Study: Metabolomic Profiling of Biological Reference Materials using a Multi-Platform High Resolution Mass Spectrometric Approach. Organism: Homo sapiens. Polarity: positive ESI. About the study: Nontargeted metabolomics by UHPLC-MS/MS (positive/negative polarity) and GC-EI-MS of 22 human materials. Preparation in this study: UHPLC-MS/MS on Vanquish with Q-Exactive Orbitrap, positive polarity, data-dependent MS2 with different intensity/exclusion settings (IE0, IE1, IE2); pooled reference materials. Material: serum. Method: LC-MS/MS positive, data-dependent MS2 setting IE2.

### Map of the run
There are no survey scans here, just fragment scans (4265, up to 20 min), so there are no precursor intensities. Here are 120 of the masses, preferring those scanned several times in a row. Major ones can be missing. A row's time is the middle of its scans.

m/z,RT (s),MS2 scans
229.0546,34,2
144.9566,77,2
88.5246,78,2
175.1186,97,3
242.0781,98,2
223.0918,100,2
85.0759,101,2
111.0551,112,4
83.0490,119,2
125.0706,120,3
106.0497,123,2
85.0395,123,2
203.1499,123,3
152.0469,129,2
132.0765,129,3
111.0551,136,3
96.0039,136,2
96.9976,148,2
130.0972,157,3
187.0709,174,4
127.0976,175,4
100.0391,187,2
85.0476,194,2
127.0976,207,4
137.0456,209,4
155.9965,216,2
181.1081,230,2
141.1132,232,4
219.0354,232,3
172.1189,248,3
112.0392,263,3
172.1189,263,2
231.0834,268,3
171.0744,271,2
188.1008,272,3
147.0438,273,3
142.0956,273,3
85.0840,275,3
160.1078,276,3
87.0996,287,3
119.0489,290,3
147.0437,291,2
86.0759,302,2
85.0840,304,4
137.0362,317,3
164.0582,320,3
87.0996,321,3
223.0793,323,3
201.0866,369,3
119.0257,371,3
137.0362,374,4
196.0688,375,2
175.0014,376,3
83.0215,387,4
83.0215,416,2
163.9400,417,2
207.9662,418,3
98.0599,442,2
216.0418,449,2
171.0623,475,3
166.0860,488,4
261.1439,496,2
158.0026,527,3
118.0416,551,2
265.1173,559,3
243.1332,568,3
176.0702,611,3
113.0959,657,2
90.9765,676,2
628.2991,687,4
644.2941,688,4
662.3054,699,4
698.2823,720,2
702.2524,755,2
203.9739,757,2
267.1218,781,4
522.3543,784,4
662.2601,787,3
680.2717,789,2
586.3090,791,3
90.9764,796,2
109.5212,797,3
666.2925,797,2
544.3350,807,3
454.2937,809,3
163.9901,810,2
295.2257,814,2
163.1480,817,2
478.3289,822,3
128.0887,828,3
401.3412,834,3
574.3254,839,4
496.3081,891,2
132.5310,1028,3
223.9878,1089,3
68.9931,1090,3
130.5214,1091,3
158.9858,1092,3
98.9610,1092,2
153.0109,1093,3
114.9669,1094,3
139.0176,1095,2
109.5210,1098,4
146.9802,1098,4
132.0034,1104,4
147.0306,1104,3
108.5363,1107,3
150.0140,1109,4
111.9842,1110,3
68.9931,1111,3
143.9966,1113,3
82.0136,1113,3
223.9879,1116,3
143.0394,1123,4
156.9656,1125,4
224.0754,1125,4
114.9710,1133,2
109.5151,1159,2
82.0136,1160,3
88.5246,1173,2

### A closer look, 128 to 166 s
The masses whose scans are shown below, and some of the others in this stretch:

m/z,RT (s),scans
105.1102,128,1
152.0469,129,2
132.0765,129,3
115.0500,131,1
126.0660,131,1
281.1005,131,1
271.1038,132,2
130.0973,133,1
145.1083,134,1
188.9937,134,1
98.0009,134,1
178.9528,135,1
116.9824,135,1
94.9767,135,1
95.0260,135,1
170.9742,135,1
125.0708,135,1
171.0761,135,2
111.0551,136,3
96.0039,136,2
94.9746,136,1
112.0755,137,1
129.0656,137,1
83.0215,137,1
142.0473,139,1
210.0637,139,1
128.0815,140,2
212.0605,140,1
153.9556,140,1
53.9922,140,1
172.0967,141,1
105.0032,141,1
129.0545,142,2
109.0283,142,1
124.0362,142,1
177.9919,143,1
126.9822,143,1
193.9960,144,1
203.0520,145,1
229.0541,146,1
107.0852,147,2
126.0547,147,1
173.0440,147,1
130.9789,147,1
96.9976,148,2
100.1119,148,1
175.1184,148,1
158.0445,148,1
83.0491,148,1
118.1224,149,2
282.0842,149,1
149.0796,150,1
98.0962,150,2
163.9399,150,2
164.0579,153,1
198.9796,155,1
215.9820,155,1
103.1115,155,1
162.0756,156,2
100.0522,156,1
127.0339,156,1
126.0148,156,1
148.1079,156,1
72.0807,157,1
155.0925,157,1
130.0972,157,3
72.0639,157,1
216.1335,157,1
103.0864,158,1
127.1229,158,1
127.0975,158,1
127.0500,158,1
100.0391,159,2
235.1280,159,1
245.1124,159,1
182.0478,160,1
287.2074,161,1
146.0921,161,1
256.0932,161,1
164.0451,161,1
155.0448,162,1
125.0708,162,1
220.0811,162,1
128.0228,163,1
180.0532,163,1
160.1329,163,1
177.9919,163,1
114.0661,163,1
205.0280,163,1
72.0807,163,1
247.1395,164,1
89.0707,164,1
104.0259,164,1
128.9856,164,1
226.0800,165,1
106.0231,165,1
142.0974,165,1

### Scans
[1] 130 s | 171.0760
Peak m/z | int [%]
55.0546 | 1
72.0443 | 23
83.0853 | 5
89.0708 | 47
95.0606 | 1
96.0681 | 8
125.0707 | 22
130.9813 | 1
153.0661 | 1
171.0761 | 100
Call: [M+H]+ of C7H10N2O3; best candidate, uncertain: 1-methyl-5-imidazolelactic acid, Cn1cncc1CC(O)C(=O)O. Estimated probability 0.51.
Ranked candidates for C7H10N2O3 [M+H]+: 1-methyl-5-imidazolelactic acid, Cn1cncc1CC(O)C(=O)O: 0.51; other: 0.49
Peak formulas, by exact mass: 171.0761 = C7H11N2O3+ precursor; 125.0707 = C6H9N2O+ (CH2O2 lost); 89.0708 = C3H9N2O+ (C4H2O2 lost); 83.0853 = C6H11+ (CN2O3 lost); 72.0443 = C3H6NO+ (C4H5NO2 lost)

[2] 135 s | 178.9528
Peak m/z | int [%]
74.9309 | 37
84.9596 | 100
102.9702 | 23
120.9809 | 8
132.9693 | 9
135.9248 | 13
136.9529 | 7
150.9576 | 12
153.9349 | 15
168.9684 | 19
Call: Reads as inorganic or metal-containing ion. Estimated probability 0.80.

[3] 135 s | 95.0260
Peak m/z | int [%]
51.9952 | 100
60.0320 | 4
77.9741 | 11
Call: Best ion formula, uncertain: C4H8K+. Another ion of the same compound would help confirm this. Some main peaks are unassigned, so the spectrum may be mixed.

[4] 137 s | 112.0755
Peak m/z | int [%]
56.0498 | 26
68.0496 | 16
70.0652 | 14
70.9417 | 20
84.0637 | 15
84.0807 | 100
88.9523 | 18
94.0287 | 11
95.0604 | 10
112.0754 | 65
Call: The ion is C6H10NO+. May be an in-source fragment. Estimated probability 1.00.
Peak formulas, by exact mass: 112.0754 = C6H10NO+ precursor; 84.0807 = C5H10N+ (CO lost); 70.0652 = C4H8N+ (C2H2O lost); 68.0496 = C4H6N+ (C2H4O lost); 56.0498 = C3H6N+ (C3H4O lost)

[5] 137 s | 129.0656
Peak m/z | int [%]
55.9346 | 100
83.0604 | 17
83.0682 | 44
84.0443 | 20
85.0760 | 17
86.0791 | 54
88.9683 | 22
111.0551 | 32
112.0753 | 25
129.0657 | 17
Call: Likely formula C5H8N2O2 ([M+H]+, ion C5H9N2O2+).

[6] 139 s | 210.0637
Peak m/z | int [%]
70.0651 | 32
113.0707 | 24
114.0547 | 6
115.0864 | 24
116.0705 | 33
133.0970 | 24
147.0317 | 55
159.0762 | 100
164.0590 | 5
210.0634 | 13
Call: Likely formula C6H12ClN3O3 ([M+H]+, ion C6H13ClN3O3+). Estimated probability 0.96. Class: Carboxylic acids and derivatives.
Ranked candidates for C6H12ClN3O3 [M+H]+: NC(CCCNC(=O)NCl)C(=O)O (in silico): 0.23; other: 0.77
Peak formulas, by exact mass: 210.0634 = C6H13ClN3O3+ precursor; 164.0590 = C5H11ClN3O+ (CH2O2 lost); 159.0762 = C6H11N2O3+ (H2ClN lost); 147.0317 = C5H8ClN2O+ (CH5NO2 lost); 133.0970 = C5H13N2O2+ (CClNO lost); 116.0705 = C5H10NO2+ (CH3ClN2O lost); 115.0864 = C5H11N2O+ (CH2ClNO2 lost); 114.0547 = C5H8NO2+ (CH5ClN2O lost); 113.0707 = C5H9N2O+ (CH4ClNO2 lost); 70.0651 = C4H8N+

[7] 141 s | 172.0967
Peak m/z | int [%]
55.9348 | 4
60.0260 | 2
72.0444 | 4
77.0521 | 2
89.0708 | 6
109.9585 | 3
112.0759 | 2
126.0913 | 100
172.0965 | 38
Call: Likely formula C8H13NO3 ([M+H]+, ion C8H14NO3+). Estimated probability 0.92.
Peak formulas, by exact mass: 172.0965 = C8H14NO3+ precursor; 126.0913 = C7H12NO+ (CH2O2 lost)

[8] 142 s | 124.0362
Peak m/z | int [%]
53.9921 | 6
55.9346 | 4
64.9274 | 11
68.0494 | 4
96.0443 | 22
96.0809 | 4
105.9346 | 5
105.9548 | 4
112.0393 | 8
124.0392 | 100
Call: Likely formula C6H5NO2 ([M+H]+, ion C6H6NO2+).

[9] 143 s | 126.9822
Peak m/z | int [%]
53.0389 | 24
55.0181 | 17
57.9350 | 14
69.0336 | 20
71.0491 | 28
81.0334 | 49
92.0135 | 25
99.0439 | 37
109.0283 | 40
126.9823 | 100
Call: Best ion formula, uncertain: C3H4NaO2S+. Another ion of the same compound would help confirm this.

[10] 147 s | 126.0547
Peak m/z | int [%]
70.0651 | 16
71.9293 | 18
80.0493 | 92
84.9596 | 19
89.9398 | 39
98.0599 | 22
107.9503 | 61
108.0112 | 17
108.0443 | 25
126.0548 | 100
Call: The ion is C6H8NO2+. Estimated probability 0.95.
Peak formulas, by exact mass: 126.0548 = C6H8NO2+ precursor; 108.0443 = C6H6NO+ (H2O lost); 98.0599 = C5H8NO+ (CO lost); 80.0493 = C5H6N+ (CH2O2 lost); 70.0651 = C4H8N+ (C2O2 lost)

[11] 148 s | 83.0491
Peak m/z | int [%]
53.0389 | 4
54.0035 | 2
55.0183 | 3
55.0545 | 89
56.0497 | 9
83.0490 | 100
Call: The ion is C5H7O+. Estimated probability 1.00.
Peak formulas, by exact mass: 83.0490 = C5H7O+ precursor; 55.0545 = C4H7+ (CO lost); 53.0389 = C4H5+ (CH2O lost)

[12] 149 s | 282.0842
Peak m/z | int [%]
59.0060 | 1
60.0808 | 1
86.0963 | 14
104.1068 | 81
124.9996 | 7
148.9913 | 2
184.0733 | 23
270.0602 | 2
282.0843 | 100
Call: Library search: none. Tentative formulas, best first: C8H17N3O6P+, score 0.11. Small ions: 104.1068 C5H14NO+, 86.0963 C5H12N+. Possible markers: 104.1068 (choline).

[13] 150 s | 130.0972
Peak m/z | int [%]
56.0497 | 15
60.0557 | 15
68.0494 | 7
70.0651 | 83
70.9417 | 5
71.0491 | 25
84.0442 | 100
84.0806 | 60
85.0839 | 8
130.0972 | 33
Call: The ion is C5H12N3O+. May be an in-source fragment. Estimated probability 0.98.
Peak formulas, by exact mass: 130.0972 = C5H12N3O+ precursor; 84.0442 = C4H6NO+ (CH6N2 lost); 71.0491 = C4H7O+ (CH5N3 lost); 70.0651 = C4H8N+ (CH4N2O lost); 68.0494 = C4H6N+ (CH6N2O lost); 56.0497 = C3H6N+ (C2H6N2O lost)

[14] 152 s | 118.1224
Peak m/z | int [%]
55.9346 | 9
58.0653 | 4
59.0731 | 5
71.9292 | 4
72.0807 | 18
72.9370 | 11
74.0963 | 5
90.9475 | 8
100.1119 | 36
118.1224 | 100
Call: The ion is C6H16NO+. Estimated probability 1.00.
Ranked candidates for C6H15NO [M+H]+: N,N-Diethylethanolamine, CCN(CC)CCO: 0.33; other: 0.67
Peak formulas, by exact mass: 118.1224 = C6H16NO+ precursor; 100.1119 = C6H14N+ (H2O lost); 74.0963 = C4H12N+ (C2H4O lost); 72.0807 = C4H10N+ (C2H6O lost); 58.0653 = C3H8N+ (C3H8O lost)

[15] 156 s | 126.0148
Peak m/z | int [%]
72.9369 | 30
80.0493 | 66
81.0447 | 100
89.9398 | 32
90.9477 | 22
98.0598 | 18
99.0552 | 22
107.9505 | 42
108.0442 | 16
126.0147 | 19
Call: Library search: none. No confident formula.

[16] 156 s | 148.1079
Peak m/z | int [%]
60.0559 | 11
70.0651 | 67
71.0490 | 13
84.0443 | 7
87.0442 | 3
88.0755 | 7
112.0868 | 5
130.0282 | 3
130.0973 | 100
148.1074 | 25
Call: [M+H]+ of C5H13N3O2, probably 2-(4,4-dihydroxybutyl)guanidine, NC(N)=NCCCC(O)O. Estimated probability 0.72. Class: Organonitrogen compounds.
Ranked candidates for C5H13N3O2 [M+H]+: 2-(4,4-dihydroxybutyl)guanidine, NC(N)=NCCCC(O)O: 0.72; other: 0.28
Peak formulas, by exact mass: 148.1074 = C5H14N3O2+ precursor; 130.0973 = C5H12N3O+ (H2O lost); 112.0868 = C5H10N3+ (2 H2O lost); 88.0755 = C4H10NO+ (CH4N2O lost); 84.0443 = C4H6NO+; 71.0490 = C4H7O+ (CH7N3O lost); 70.0651 = C4H8N+ (CH6N2O2 lost)

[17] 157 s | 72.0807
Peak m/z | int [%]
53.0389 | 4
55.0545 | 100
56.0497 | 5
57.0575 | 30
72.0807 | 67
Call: The ion is C4H10N+. Estimated probability 1.00.
Peak formulas, by exact mass: 72.0807 = C4H10N+ precursor; 56.0497 = C3H6N+ (CH4 lost); 55.0545 = C4H7+ (NH3 lost)

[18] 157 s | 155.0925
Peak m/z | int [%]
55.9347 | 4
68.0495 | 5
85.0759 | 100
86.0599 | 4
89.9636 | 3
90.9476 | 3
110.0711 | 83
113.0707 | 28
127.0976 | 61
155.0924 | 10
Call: Likely formula C6H10N4O ([M+H]+, ion C6H11N4O+). Estimated probability 0.73.
Peak formulas, by exact mass: 155.0924 = C6H11N4O+ precursor; 127.0976 = C5H11N4+ (CO lost); 113.0707 = C5H9N2O+ (CH2N2 lost); 110.0711 = C5H8N3+ (CH3NO lost); 85.0759 = C4H9N2+ (C2H2N2O lost); 68.0495 = C4H6N+ (C2H5N3O lost)

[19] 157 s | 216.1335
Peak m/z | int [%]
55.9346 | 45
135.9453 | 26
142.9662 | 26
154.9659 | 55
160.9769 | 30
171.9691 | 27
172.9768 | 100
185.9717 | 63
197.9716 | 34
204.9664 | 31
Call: Best ion formula, uncertain: C9H18N3O3+. Another ion of the same compound would help confirm this. Some main peaks are unassigned, so the spectrum may be mixed.

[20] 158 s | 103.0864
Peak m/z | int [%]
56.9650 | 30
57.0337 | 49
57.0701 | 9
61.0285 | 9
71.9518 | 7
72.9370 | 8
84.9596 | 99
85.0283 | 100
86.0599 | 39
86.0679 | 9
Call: Best ion formula, uncertain: C4H11N2O+.

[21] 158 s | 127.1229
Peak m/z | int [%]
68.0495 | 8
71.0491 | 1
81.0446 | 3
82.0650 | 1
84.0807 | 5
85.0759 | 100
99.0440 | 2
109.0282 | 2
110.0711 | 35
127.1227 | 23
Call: [M+H]+ of C7H14N2, probably N,N'-Diisopropylcarbodiimide, CC(C)N=C=NC(C)C. Estimated probability 0.72.
Ranked candidates for C7H14N2 [M+H]+: N,N'-Diisopropylcarbodiimide, CC(C)N=C=NC(C)C: 0.72; other: 0.28
Peak formulas, by exact mass: 127.1227 = C7H15N2+ precursor; 85.0759 = C4H9N2+ (C3H6 lost); 84.0807 = C5H10N+ (C2H5N lost); 68.0495 = C4H6N+ (C3H9N lost)

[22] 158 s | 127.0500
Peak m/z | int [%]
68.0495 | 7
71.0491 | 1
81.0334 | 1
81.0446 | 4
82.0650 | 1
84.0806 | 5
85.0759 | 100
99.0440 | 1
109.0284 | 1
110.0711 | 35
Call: Likely formula C5H6N2O2 ([M+H]+, ion C5H7N2O2+). Some main peaks are unassigned, so the spectrum may be mixed.

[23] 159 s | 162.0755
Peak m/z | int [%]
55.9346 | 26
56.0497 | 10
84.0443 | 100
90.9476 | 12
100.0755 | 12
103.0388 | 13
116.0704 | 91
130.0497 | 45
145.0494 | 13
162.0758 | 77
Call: [M+H]+ of C6H11NO4, probably Glutamic acid gamma methyl ester, COC(=O)CCC(N)C(=O)O. Estimated probability 0.83.
Ranked candidates for C6H11NO4 [M+H]+: Glutamic acid gamma methyl ester, COC(=O)CCC(N)C(=O)O: 0.83; other: 0.17
Peak formulas, by exact mass: 162.0758 = C6H12NO4+ precursor; 145.0494 = C6H9O4+ (NH3 lost); 130.0497 = C5H8NO3+ (CH4O lost); 116.0704 = C5H10NO2+ (CH2O2 lost); 103.0388 = C4H7O3+ (C2H5NO lost); 100.0755 = C5H10NO+ (CH2O3 lost); 84.0443 = C4H6NO+ (C2H6O3 lost); 56.0497 = C3H6N+

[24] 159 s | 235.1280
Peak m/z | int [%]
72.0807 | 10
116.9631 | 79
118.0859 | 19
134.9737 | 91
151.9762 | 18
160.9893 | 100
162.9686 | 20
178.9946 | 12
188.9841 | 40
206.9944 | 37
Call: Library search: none. No confident formula. Small ions: 118.0859 C5H12NO2+, 72.0807 C4H10N+.

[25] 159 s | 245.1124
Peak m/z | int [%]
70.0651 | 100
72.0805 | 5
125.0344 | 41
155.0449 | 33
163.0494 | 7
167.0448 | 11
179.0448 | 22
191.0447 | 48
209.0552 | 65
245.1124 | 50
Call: [M+H]+ of C10H16N2O5; a weak lead is Prolylglutamic acid, O=C(O)CCC(NC(=O)C1CCCN1)C(=O)O or something close to it. A better scan would help confirm this. Estimated probability 0.65.
Peak formulas, by exact mass: 245.1124 = C10H17N2O5+ precursor; 179.0448 = C8H7N2O3+; 167.0448 = C7H7N2O3+; 163.0494 = C8H7N2O2+; 155.0449 = C6H7N2O3+ (C4H10O2 lost); 125.0344 = C5H5N2O2+; 72.0805 = C4H10N+; 70.0651 = C4H8N+

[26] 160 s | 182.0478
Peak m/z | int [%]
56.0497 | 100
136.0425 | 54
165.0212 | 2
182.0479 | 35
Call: Likely methionine sulfone, CS(=O)(=O)CCC(N)C(=O)O or a close isomer (C5H11NO4S, [M+H]+). Estimated probability 0.72.
Ranked candidates for C5H11NO4S [M+H]+: methionine sulfone, CS(=O)(=O)CCC(N)C(=O)O: 0.43; other: 0.57
Peak formulas, by exact mass: 182.0479 = C5H12NO4S+ precursor; 136.0425 = C4H10NO2S+ (CH2O2 lost); 56.0497 = C3H6N+

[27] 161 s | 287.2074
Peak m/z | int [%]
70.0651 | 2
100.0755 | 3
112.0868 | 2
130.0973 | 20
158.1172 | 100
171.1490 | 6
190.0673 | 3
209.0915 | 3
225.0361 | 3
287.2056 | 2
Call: Best ion formula, uncertain: C13H27N4O3+. Estimated probability 0.54.
Peak formulas, by exact mass: 287.2056 = C13H27N4O3+ precursor; 171.1490 = C9H19N2O+; 158.1172 = C8H16NO2+; 130.0973 = C5H12N3O+

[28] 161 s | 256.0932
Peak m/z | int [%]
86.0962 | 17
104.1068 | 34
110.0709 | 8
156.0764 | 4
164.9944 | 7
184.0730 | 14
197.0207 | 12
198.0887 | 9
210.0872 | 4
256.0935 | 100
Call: Best ion formula, uncertain: C8H19NO6P+. Estimated probability 0.69.
Peak formulas, by exact mass: 256.0935 = C8H19NO6P+ precursor; 198.0887 = C6H17NO4P+ (C2H2O2 lost); 197.0207 = C5H10O6P+ (C3H9N lost); 184.0730 = C5H15NO4P+ (C3H4O2 lost); 104.1068 = C5H14NO+; 86.0962 = C5H12N+

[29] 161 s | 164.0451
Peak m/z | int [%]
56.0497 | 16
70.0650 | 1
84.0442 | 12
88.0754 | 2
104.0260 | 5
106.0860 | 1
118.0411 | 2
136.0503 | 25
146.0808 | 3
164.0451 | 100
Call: Likely formula C7H5N3O2 ([M+H]+, ion C7H6N3O2+).

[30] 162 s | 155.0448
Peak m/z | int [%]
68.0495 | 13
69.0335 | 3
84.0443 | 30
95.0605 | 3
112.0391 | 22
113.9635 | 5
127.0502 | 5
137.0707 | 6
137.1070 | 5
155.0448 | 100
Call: Likely formula C6H6N2O3 ([M+H]+, ion C6H7N2O3+). Estimated probability 0.71.
Ranked candidates for C6H6N2O3 [M+H]+: 2-(2,4-dioxo-1H-pyrimidin-5-yl)acetaldehyde, O=CCc1c[nH]c(=O)[nH]c1=O: 0.11; other: 0.89
Peak formulas, by exact mass: 155.0448 = C6H7N2O3+ precursor; 127.0502 = C5H7N2O2+ (CO lost); 112.0391 = C5H6NO2+ (HNCO lost); 84.0443 = C4H6NO+ (C2HNO2 lost); 69.0335 = C4H5O+ (C2H2N2O2 lost); 68.0495 = C4H6N+ (C2HNO3 lost)

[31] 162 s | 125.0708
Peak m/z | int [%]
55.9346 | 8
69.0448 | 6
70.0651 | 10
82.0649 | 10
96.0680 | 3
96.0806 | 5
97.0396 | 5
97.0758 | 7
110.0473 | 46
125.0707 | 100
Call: Likely formula C6H8N2O ([M+H]+, ion C6H9N2O+). Estimated probability 0.98. Class: Diazines.
Ranked candidates for C6H8N2O [M+H]+: 2-methoxy-3-methylpyrazine, COc1nccnc1C: 0.10; other: 0.90
Peak formulas, by exact mass: 125.0707 = C6H9N2O+ precursor; 110.0473 = C5H6N2O+•; 97.0758 = C5H9N2+ (CO lost); 97.0396 = C4H5N2O+ (C2H4 lost); 82.0649 = C5H8N+ (HNCO lost); 70.0651 = C4H8N+ (C2HNO lost); 69.0448 = C3H5N2+ (C3H4O lost)

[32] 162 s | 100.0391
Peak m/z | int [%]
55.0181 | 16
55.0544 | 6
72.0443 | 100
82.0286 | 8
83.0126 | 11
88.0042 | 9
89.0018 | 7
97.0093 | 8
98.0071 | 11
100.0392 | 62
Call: Likely formula C4H5NO2 ([M+H]+, ion C4H6NO2+). Estimated probability 0.94.
Ranked candidates for C4H5NO2 [M+H]+: Succinimide, O=C1CCC(=O)N1: 0.33; 5-iminooxolan-2-one, N=C1CCC(=O)O1: 0.12; other: 0.55
Peak formulas, by exact mass: 100.0392 = C4H6NO2+ precursor; 83.0126 = C4H3O2+ (NH3 lost); 82.0286 = C4H4NO+ (H2O lost); 72.0443 = C3H6NO+ (CO lost); 55.0181 = C3H3O+ (CH3NO lost)

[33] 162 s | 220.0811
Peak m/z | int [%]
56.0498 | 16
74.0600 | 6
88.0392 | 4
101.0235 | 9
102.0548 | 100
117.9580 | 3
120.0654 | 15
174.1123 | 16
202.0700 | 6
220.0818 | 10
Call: Formula C8H13NO6, ion [M+H]+. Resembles O-succinyl-homoserine (NC(CCOC(=O)CCC(=O)O)C(=O)O) but not peak for peak; possibly an isomer.
Peak formulas, by exact mass: 220.0818 = C8H14NO6+ precursor; 202.0700 = C8H12NO5+ (H2O lost); 120.0654 = C4H10NO3+; 102.0548 = C4H8NO2+; 101.0235 = C4H5O3+; 74.0600 = C3H8NO+; 56.0498 = C3H6N+

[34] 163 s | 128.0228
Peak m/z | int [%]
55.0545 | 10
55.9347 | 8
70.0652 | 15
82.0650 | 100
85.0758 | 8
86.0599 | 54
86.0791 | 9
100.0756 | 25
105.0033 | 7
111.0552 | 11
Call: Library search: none. No confident formula.

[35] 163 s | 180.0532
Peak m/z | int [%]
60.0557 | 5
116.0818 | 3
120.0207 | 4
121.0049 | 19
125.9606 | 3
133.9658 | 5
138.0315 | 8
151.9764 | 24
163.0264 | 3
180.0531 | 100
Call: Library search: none. No confident formula. Neutral losses: NH3 to 163.0264. Small ions: 116.0818 C4H10N3O+.

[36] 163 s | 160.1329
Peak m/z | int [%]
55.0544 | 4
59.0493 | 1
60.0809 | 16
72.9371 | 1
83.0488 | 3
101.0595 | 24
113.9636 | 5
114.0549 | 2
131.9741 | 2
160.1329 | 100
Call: The ion is C8H18NO2+. Estimated probability 1.00.
Peak formulas, by exact mass: 160.1329 = C8H18NO2+ precursor; 101.0595 = C5H9O2+ (C3H9N lost); 83.0488 = C5H7O+; 60.0809 = C3H10N+; 59.0493 = C3H7O+; 55.0544 = C4H7+

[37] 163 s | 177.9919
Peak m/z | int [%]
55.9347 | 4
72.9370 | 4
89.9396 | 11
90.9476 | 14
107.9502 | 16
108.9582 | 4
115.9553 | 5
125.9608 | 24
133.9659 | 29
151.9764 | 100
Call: Reads as inorganic or metal-containing ion. Estimated probability 0.80.

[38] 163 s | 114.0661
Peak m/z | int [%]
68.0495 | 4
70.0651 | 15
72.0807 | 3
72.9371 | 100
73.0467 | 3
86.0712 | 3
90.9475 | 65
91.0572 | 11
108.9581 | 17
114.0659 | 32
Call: The ion is C4H8N3O+. A better scan would help confirm this. Some main peaks are unassigned, so the spectrum may be mixed.

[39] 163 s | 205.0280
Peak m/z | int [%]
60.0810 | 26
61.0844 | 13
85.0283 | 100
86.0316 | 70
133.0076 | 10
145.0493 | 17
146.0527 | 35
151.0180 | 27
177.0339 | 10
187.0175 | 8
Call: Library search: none. No confident formula. Small ions: 85.0283 C4H5O2+. Possible markers: 85.0283 (the acylcarnitine marker).

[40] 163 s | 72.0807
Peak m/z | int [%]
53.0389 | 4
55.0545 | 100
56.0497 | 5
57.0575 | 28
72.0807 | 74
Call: The ion is C4H10N+. Estimated probability 1.00.
Peak formulas, by exact mass: 72.0807 = C4H10N+ precursor; 56.0497 = C3H6N+ (CH4 lost); 55.0545 = C4H7+ (NH3 lost)

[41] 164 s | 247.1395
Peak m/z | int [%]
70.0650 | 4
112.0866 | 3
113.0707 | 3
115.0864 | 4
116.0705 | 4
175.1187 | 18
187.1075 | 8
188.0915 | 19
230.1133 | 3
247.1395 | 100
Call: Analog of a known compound (CCC(=O)NC(CCCN=C(N)N)C(=O)O); mass difference +15.9949, +O. Formula C9H18N4O4, [M+H]+. Reads as an extra oxygen (hydroxylated or oxidized form). The link is tentative.
Peak formulas, by exact mass: 247.1395 = C9H19N4O4+ precursor; 230.1133 = C9H16N3O4+ (NH3 lost); 188.0915 = C8H14NO4+ (CH5N3 lost); 187.1075 = C8H15N2O3+ (CH4N2O lost); 175.1187 = C6H15N4O2+ (C3H4O2 lost); 116.0705 = C5H10NO2+; 115.0864 = C5H11N2O+; 113.0707 = C5H9N2O+; 112.0866 = C5H10N3+; 70.0650 = C4H8N+

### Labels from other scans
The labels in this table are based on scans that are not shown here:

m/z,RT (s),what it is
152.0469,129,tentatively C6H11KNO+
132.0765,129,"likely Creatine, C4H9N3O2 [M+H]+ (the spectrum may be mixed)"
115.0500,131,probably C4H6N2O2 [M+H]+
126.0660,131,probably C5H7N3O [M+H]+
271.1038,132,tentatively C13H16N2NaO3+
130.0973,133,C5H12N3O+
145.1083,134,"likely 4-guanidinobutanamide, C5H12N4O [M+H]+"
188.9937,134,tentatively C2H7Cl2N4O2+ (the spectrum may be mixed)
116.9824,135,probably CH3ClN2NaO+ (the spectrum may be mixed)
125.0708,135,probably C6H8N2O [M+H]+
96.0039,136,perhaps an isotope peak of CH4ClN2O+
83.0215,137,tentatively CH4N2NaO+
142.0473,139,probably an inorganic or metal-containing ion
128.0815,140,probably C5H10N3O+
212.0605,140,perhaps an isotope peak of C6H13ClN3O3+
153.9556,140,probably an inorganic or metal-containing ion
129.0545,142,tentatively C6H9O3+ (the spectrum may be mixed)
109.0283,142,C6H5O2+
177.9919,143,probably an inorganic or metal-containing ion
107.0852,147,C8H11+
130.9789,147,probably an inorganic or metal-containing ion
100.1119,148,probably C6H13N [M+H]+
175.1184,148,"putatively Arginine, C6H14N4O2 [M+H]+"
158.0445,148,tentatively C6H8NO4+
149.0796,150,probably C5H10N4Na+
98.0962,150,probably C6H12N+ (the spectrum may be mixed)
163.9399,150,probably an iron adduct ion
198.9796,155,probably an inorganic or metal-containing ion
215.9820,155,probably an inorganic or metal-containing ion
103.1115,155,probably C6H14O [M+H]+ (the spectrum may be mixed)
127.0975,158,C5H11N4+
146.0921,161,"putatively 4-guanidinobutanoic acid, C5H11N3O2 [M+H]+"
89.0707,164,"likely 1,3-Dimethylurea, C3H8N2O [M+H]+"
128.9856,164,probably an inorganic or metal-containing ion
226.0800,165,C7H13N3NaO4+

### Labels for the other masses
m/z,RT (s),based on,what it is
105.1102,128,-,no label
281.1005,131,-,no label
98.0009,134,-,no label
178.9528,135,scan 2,probably an inorganic or metal-containing ion
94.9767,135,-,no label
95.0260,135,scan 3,tentatively C4H8K+ (the spectrum may be mixed)
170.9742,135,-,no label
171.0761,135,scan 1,"tentatively 1-methyl-5-imidazolelactic acid, C7H10N2O3 [M+H]+"
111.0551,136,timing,probably [M+H-H2O]+ of the molecule that gives 129.0656 (C5H8N2O2)
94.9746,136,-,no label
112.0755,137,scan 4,C6H10NO+
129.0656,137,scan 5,probably C5H8N2O2 [M+H]+
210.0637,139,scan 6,probably C6H12ClN3O3 [M+H]+
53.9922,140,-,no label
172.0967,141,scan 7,probably C8H13NO3 [M+H]+
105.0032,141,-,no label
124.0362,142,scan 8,probably C6H5NO2 [M+H]+
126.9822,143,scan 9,tentatively C3H4NaO2S+
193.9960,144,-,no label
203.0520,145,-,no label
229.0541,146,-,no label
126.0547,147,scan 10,C6H8NO2+
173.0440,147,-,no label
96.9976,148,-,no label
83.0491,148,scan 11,C5H7O+
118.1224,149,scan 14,C6H16NO+
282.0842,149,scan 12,no label
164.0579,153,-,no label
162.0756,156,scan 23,"likely Glutamic acid gamma methyl ester, C6H11NO4 [M+H]+"
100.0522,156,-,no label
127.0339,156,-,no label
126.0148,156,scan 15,no label
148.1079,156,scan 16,"likely 2-(4,4-dihydroxybutyl)guanidine, C5H13N3O2 [M+H]+"
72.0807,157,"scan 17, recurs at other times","C4H10N+ (perhaps background, or a peak's tail)"
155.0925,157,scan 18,probably C6H10N4O [M+H]+
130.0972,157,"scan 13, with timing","probably [M+H-H2O]+ of the molecule that gives 148.1079 (likely 2-(4,4-dihydroxybutyl)guanidine)"
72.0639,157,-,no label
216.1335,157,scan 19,tentatively C9H18N3O3+ (the spectrum may be mixed)
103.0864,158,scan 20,tentatively C4H11N2O+
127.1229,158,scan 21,"likely N,N'-Diisopropylcarbodiimide, C7H14N2 [M+H]+, usually a lab contaminant"
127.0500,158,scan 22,probably C5H6N2O2 [M+H]+ (the spectrum may be mixed)
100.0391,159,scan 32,probably C4H5NO2 [M+H]+
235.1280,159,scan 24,no label
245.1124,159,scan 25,"tentatively Prolylglutamic acid or an isomer, C10H16N2O5 [M+H]+"
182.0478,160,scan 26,"likely methionine sulfone or an isomer, C5H11NO4S [M+H]+"
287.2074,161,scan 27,tentatively C13H27N4O3+
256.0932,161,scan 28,tentatively C8H19NO6P+
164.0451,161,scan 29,probably C7H5N3O2 [M+H]+
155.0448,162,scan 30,probably C6H6N2O3 [M+H]+
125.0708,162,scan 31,probably C6H8N2O [M+H]+
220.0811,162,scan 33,"tentatively O-succinyl-homoserine or an isomer, C8H13NO6 [M+H]+"
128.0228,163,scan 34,no label
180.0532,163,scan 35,no label
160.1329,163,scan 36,C8H18NO2+
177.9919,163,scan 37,probably an inorganic or metal-containing ion
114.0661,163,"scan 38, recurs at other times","probably C4H8N3O+ (the spectrum may be mixed) (perhaps background, or a peak's tail)"
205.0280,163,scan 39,no label
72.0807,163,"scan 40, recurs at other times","C4H10N+ (perhaps background, or a peak's tail)"
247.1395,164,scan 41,probably C9H18N4O4 [M+H]+
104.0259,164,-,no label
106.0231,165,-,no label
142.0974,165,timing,probably [M+NH4]+ of the molecule that gives 125.0708 (C6H8N2O)

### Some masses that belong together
- At 137 s, 2 masses probably come from one molecule, C5H8N2O2: 129.0656 [M+H]+ and 111.0551 [M+H-H2O]+.
- At 156 s, 2 masses probably come from one molecule, likely 2-(4,4-dihydroxybutyl)guanidine (C5H13N3O2): 148.1079 [M+H]+ and 130.0972 [M+H-H2O]+.
- At 162 s, 2 masses probably come from one molecule, C6H8N2O: 125.0708 [M+H]+ and 142.0974 [M+NH4]+.